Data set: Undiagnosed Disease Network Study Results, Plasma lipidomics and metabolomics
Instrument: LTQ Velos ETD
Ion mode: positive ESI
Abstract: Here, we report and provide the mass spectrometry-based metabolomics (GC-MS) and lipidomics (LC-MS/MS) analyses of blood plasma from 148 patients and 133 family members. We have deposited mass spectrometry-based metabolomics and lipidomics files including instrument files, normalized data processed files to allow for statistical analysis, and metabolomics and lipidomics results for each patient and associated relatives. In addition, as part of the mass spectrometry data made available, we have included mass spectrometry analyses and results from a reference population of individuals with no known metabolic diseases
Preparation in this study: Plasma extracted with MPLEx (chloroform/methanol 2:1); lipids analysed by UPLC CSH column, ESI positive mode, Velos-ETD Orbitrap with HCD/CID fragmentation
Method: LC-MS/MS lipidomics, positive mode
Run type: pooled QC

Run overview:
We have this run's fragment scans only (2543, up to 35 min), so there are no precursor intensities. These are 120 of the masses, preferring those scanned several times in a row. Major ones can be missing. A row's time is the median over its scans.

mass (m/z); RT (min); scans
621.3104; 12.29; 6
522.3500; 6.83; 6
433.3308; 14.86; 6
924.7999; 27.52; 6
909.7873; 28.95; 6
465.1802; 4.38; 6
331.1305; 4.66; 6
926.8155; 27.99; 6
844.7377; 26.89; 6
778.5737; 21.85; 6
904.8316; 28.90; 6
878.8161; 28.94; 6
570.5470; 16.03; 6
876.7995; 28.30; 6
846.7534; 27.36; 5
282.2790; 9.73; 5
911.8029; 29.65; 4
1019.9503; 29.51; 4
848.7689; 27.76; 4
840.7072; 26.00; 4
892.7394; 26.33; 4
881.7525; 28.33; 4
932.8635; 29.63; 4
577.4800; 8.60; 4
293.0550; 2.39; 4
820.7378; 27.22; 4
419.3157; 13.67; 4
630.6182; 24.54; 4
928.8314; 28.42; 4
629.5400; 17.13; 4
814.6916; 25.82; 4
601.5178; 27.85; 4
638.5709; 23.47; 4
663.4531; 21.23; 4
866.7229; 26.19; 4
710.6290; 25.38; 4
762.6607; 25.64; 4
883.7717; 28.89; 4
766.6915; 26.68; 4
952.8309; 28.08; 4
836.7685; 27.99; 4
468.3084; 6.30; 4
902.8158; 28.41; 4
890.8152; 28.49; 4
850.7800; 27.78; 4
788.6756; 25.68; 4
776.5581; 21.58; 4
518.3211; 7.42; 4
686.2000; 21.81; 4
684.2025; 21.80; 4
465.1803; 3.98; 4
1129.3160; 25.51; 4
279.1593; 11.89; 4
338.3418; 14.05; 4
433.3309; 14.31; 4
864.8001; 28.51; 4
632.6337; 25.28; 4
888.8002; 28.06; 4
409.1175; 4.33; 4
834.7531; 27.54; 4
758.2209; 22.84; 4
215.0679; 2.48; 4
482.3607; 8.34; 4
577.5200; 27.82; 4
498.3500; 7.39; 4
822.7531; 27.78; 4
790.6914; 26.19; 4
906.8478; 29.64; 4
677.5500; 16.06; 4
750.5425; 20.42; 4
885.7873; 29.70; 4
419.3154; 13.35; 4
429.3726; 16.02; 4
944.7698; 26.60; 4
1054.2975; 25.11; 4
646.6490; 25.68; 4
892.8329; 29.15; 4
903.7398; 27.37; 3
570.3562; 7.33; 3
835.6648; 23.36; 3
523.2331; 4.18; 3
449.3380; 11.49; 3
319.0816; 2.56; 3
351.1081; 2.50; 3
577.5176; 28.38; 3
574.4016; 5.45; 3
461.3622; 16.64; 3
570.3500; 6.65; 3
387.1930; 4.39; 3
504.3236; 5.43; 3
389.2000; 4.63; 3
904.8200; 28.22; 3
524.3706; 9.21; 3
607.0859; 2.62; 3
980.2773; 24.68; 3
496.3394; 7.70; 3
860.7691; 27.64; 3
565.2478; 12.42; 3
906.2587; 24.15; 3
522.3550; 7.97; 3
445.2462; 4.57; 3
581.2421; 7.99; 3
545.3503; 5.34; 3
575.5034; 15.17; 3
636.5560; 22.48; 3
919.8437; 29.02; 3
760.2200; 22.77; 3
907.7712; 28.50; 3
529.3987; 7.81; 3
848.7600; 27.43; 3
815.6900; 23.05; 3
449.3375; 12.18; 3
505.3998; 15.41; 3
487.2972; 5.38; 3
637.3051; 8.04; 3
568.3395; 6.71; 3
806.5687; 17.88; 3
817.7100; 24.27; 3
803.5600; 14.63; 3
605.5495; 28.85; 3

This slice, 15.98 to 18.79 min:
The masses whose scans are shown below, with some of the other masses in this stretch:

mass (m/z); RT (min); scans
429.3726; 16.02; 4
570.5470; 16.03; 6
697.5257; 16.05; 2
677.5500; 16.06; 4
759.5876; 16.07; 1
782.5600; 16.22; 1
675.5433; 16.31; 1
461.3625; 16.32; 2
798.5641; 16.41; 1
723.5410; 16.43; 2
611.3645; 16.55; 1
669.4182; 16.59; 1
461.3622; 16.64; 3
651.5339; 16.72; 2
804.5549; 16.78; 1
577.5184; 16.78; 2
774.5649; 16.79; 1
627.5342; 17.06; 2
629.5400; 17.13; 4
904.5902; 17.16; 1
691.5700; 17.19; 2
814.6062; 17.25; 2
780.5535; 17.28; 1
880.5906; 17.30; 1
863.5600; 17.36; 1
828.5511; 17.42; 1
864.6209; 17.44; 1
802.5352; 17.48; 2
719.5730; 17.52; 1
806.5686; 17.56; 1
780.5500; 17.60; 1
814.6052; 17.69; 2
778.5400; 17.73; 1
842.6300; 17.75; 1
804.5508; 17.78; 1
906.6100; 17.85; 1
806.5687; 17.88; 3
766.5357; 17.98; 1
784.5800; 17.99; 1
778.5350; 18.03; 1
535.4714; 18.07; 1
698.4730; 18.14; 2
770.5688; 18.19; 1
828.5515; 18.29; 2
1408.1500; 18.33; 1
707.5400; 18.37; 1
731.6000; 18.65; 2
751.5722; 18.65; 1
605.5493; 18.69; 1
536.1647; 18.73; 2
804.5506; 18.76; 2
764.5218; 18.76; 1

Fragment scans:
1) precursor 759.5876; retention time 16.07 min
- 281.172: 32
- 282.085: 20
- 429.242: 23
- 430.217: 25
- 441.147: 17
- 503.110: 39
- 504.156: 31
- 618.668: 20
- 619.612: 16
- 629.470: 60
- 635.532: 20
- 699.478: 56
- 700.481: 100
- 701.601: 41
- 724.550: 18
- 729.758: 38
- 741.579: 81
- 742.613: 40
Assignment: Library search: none. No confident formula. Losses from the precursor: H2O to 741.579, H2O + NH3 to 724.550.

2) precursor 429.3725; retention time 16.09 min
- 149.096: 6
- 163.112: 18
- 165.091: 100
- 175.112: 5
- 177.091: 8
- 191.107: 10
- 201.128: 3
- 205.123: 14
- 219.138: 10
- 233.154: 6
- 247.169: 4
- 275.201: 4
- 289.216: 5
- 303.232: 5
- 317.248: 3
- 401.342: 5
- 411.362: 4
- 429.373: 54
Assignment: Ion formula C29H49O2+; adduct and structure open. Estimated probability 0.98. Likely class: Prenol lipids.
Assigned peaks: 149.096 = C10H13O+ | 163.112 = C11H15O+ | 165.091 = C10H13O2+ | 175.112 = C12H15O+ | 177.091 = C11H13O2+ | 191.107 = C12H15O2+ | 205.123 = C13H17O2+ | 219.138 = C14H19O2+ | 233.154 = C15H21O2+ (C14H28 lost) | 289.216 = C19H29O2+ (C10H20 lost) | 303.232 = C20H31O2+ (C9H18 lost) | 401.342 = C27H45O2+ (C2H4 lost) | 411.362 = C29H47O+ (H2O lost) | 429.373 = C29H49O2+ precursor

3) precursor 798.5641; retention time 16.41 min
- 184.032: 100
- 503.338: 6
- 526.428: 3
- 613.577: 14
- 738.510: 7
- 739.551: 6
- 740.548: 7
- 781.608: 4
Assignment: C44H81NO9P+; most likely C44H80NO9P as [M+H]+. No structure assigned. A better scan would help confirm this. Estimated probability 0.85.
Assigned peaks: 503.338 = C30H47O6+ | 613.577 = C38H77O5+ (C6H4NO4P lost) | 738.510 = C41H73NO8P+ (C3H8O lost)

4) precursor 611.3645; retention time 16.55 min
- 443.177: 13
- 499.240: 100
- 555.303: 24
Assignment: Tentative composition C40H52O3P+. Estimated probability 0.66. Likely class: Benzene and substituted derivatives.
Chance of each structure for C40H51O3P [M+H]+: CC(C)(C)c1ccc(OP(Oc2ccc(-c3ccccc3)cc2)Oc2ccc(C(C)(C)C)cc2C(C)(C)C)c(C(C)(C)C)c1 (in silico): 0.10 | something else: 0.90
Assigned peaks: 443.177 = C28H28O3P+ (C12H24 lost) | 499.240 = C32H36O3P+ (C8H16 lost) | 555.303 = C36H44O3P+ (C4H8 lost)

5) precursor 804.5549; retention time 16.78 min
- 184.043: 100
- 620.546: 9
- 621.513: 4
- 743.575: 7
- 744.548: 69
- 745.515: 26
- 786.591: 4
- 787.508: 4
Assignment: Tentative composition C46H79NO8P+. A better scan would help confirm this. Estimated probability 0.70.
Assigned peaks: 744.548 = C45H77O6P+• | 745.515 = C44H74O7P+ (C2H5NO lost)

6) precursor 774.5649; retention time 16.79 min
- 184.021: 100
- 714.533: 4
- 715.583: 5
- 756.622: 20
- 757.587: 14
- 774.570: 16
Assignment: Tentative composition C42H81NO9P+. A better scan would help confirm this.

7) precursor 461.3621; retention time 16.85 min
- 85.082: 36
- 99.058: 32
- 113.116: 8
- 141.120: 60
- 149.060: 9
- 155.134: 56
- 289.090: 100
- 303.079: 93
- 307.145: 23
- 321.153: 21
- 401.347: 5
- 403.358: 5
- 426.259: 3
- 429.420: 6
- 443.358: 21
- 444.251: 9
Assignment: Tentative composition C29H49O4+. Some main peaks are unassigned, so the spectrum may be mixed.

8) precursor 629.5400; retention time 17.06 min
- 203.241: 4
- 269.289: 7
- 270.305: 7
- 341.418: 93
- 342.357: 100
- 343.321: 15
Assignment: Tentative composition C41H71O4+. The selected precursor is its M+2 isotope peak.

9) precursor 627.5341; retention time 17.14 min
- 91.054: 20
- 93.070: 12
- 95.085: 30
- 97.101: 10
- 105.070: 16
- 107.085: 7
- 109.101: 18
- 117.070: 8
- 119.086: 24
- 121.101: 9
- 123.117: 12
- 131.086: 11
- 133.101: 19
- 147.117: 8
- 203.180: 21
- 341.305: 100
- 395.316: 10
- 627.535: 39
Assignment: Tentative composition C41H71O4+.
Assigned peaks: 91.054 = C7H7+ | 93.070 = C7H9+ | 95.085 = C7H11+ | 97.101 = C7H13+ | 105.070 = C8H9+ | 107.085 = C8H11+ | 109.101 = C8H13+ | 117.070 = C9H9+ | 119.086 = C9H11+ | 121.101 = C9H13+ | 123.117 = C9H15+ | 131.086 = C10H11+ | 133.101 = C10H13+ | 147.117 = C11H15+ | 203.180 = C15H23+ | 341.305 = C21H41O3+ | 395.316 = C24H43O4+ | 627.535 = C41H71O4+ precursor

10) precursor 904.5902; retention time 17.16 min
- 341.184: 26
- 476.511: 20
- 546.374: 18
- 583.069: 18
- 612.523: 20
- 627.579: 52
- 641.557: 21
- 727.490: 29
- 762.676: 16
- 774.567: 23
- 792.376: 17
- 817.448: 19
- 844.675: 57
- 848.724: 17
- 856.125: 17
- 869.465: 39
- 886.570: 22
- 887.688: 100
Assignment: Tentative composition C47H87NO13P+.

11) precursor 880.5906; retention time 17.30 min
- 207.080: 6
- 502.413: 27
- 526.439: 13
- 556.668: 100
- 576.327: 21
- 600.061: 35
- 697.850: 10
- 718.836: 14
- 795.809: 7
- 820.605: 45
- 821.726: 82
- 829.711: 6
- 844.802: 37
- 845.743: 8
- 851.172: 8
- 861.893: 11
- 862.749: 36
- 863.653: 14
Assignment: Tentative composition C45H87NO13P+. A better scan would help confirm this. Some main peaks are unassigned, so the spectrum may be mixed.

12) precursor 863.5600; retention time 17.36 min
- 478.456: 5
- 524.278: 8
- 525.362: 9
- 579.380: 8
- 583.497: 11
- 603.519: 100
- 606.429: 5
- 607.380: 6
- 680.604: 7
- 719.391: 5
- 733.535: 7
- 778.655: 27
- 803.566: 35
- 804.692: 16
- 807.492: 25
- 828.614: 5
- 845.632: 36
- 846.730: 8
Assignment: Tentative composition C45H84O13P+. A better scan would help confirm this.

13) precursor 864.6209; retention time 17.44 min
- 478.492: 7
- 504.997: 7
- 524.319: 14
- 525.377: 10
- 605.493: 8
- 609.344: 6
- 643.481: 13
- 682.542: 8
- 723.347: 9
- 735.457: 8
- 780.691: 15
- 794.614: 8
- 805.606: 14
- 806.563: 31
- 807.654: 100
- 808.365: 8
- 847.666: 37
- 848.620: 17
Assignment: Tentative composition C46H90NO11S+. A better scan would help confirm this. Some main peaks are unassigned, so the spectrum may be mixed.

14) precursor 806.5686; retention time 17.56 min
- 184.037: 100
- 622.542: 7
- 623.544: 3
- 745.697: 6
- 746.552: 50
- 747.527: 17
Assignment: C46H81NO8P+; most likely C46H80NO8P as [M+H]+. No structure assigned. Estimated probability 0.77. Likely class: Glycerophospholipids.
Assigned peaks: 184.037 = C4H11NO5P+ | 622.542 = C38H72NO5+ (C8H9O3P lost)

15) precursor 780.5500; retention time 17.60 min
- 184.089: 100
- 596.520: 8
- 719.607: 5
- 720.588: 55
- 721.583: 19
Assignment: Likely the lipid PC 36:5 (C44H78NO8P, [M+H]+). Estimated probability 0.76.
Assigned peaks: 596.520 = C43H66N+

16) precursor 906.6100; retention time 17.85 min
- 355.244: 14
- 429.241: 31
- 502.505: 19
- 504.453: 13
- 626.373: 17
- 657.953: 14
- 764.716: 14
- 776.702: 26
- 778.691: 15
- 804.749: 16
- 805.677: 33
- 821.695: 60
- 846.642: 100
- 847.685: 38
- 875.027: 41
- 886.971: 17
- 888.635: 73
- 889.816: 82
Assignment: Tentative composition C47H89NO13P+. Another ion of the same compound would help confirm this. Some main peaks are unassigned, so the spectrum may be mixed.

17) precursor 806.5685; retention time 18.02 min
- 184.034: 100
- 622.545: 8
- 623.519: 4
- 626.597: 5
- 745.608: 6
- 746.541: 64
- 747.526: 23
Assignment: Tentative composition C46H81NO8P+. A better scan would help confirm this.

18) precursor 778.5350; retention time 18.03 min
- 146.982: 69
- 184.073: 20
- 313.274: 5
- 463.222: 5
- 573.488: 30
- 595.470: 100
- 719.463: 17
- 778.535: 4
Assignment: Tentative composition C42H78NNaO8P+. Estimated probability 0.51. Likely class: Glycerophospholipids.
Assigned peaks: 146.982 = C2H5NaO4P+ | 313.274 = C19H37O3+ | 463.222 = C23H37NaO6P+ | 719.463 = C39H69NaO8P+ (C3H9N lost) | 778.535 = C42H78NNaO8P+ precursor

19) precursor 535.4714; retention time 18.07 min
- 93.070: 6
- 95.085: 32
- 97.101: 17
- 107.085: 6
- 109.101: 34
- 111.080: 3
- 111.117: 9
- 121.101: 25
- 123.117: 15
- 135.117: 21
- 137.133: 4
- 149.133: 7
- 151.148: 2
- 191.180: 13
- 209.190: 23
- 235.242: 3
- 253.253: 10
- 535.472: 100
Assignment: Ion formula C34H63O4+; adduct and structure open. Estimated probability 0.95.
Assigned peaks: 93.070 = C7H9+ | 95.085 = C7H11+ | 97.101 = C7H13+ | 107.085 = C8H11+ | 109.101 = C8H13+ | 111.080 = C7H11O+ | 111.117 = C8H15+ | 121.101 = C9H13+ | 123.117 = C9H15+ | 135.117 = C10H15+ | 137.133 = C10H17+ | 149.133 = C11H17+ | 151.148 = C11H19+ | 191.180 = C14H23+ | 209.190 = C14H25O+ | 235.242 = C17H31+ | 253.253 = C17H33O+ | 535.472 = C34H63O4+ precursor

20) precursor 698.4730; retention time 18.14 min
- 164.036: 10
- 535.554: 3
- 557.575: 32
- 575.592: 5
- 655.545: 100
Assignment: Ion formula C36H70NNaO8P+; adduct and structure open. A better scan would help confirm this. Some main peaks are unassigned, so the spectrum may be mixed.

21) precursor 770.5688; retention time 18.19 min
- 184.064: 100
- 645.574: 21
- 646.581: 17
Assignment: Tentative composition C43H81NO8P+. A better scan would help confirm this. Estimated probability 0.84.

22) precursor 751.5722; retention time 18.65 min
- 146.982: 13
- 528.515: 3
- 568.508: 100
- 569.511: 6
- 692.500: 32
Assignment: C41H81N2NaO6P+; most likely C41H81N2O6P as [M+Na]+. No structure assigned. Estimated probability 0.95. Likely class: Sphingolipids.
Assigned peaks: 146.982 = C2H5NaO4P+ | 692.500 = C38H72NNaO6P+ (C3H9N lost)

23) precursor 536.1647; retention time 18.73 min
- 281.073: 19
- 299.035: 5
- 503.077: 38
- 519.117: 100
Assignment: Likely siloxane background ion. A better scan would help confirm this. Estimated probability 0.93.

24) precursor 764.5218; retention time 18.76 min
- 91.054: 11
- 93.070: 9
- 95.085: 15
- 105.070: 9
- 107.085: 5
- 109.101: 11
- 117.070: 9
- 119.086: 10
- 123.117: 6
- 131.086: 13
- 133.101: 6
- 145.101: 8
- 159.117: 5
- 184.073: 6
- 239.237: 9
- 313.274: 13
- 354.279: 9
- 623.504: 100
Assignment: Ion formula C43H75NO8P+; adduct and structure open. Estimated probability 1.00. Likely class: Glycerophospholipids.
Assigned peaks: 91.054 = C7H7+ | 93.070 = C7H9+ | 95.085 = C7H11+ | 105.070 = C8H9+ | 107.085 = C8H11+ | 109.101 = C8H13+ | 117.070 = C9H9+ | 119.086 = C9H11+ | 123.117 = C9H15+ | 131.086 = C10H11+ | 133.101 = C10H13+ | 145.101 = C11H13+ | 159.117 = C12H15+ | 184.073 = C5H15NO4P+ | 239.237 = C16H31O+ | 313.274 = C19H37O3+ | 354.279 = C24H36NO+ | 623.504 = C41H67O4+ (C2H8NO4P lost)

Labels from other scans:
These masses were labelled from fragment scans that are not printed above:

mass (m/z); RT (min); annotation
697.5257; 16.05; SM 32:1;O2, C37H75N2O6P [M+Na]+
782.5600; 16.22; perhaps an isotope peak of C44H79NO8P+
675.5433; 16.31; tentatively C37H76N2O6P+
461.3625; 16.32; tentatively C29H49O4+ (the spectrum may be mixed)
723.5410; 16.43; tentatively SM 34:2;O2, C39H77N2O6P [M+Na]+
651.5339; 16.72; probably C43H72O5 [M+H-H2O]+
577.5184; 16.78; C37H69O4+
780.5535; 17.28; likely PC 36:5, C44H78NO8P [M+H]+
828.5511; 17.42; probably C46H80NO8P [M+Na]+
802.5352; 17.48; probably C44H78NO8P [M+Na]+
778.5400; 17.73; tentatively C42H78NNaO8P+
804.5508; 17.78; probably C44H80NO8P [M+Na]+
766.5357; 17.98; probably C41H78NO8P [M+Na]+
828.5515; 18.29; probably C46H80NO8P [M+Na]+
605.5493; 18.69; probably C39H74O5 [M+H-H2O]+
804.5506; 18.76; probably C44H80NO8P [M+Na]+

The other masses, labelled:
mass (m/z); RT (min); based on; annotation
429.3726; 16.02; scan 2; C29H49O2+
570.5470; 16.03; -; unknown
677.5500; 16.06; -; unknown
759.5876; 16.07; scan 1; unknown
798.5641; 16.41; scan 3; probably C44H80NO9P [M+H]+
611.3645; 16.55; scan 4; tentatively C40H52O3P+
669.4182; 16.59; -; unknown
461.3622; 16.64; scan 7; tentatively C29H49O4+ (the spectrum may be mixed)
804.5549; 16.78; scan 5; tentatively C46H79NO8P+
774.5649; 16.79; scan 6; tentatively C42H81NO9P+
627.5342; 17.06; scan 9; tentatively C41H71O4+
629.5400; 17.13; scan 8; perhaps an isotope peak of C41H71O4+
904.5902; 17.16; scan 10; tentatively C47H87NO13P+
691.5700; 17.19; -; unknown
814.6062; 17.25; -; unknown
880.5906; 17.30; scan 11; tentatively C45H87NO13P+ (the spectrum may be mixed)
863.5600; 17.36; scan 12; tentatively C45H84O13P+
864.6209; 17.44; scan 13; tentatively C46H90NO11S+ (the spectrum may be mixed)
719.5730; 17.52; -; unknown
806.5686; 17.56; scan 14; probably C46H80NO8P [M+H]+
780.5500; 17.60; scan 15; likely PC 36:5, C44H78NO8P [M+H]+
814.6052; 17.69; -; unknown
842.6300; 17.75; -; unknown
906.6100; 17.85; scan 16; tentatively C47H89NO13P+ (the spectrum may be mixed)
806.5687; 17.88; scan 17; tentatively C46H81NO8P+
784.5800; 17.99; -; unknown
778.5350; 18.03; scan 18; tentatively C42H78NNaO8P+
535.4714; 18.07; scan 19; C34H63O4+
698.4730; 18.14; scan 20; probably C36H70NNaO8P+ (the spectrum may be mixed)
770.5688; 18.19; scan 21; tentatively C43H81NO8P+
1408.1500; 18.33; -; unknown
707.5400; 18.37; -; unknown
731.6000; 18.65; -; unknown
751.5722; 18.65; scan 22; probably C41H81N2O6P [M+Na]+
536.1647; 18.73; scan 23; probably a siloxane background ion
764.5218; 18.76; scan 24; C43H75NO8P+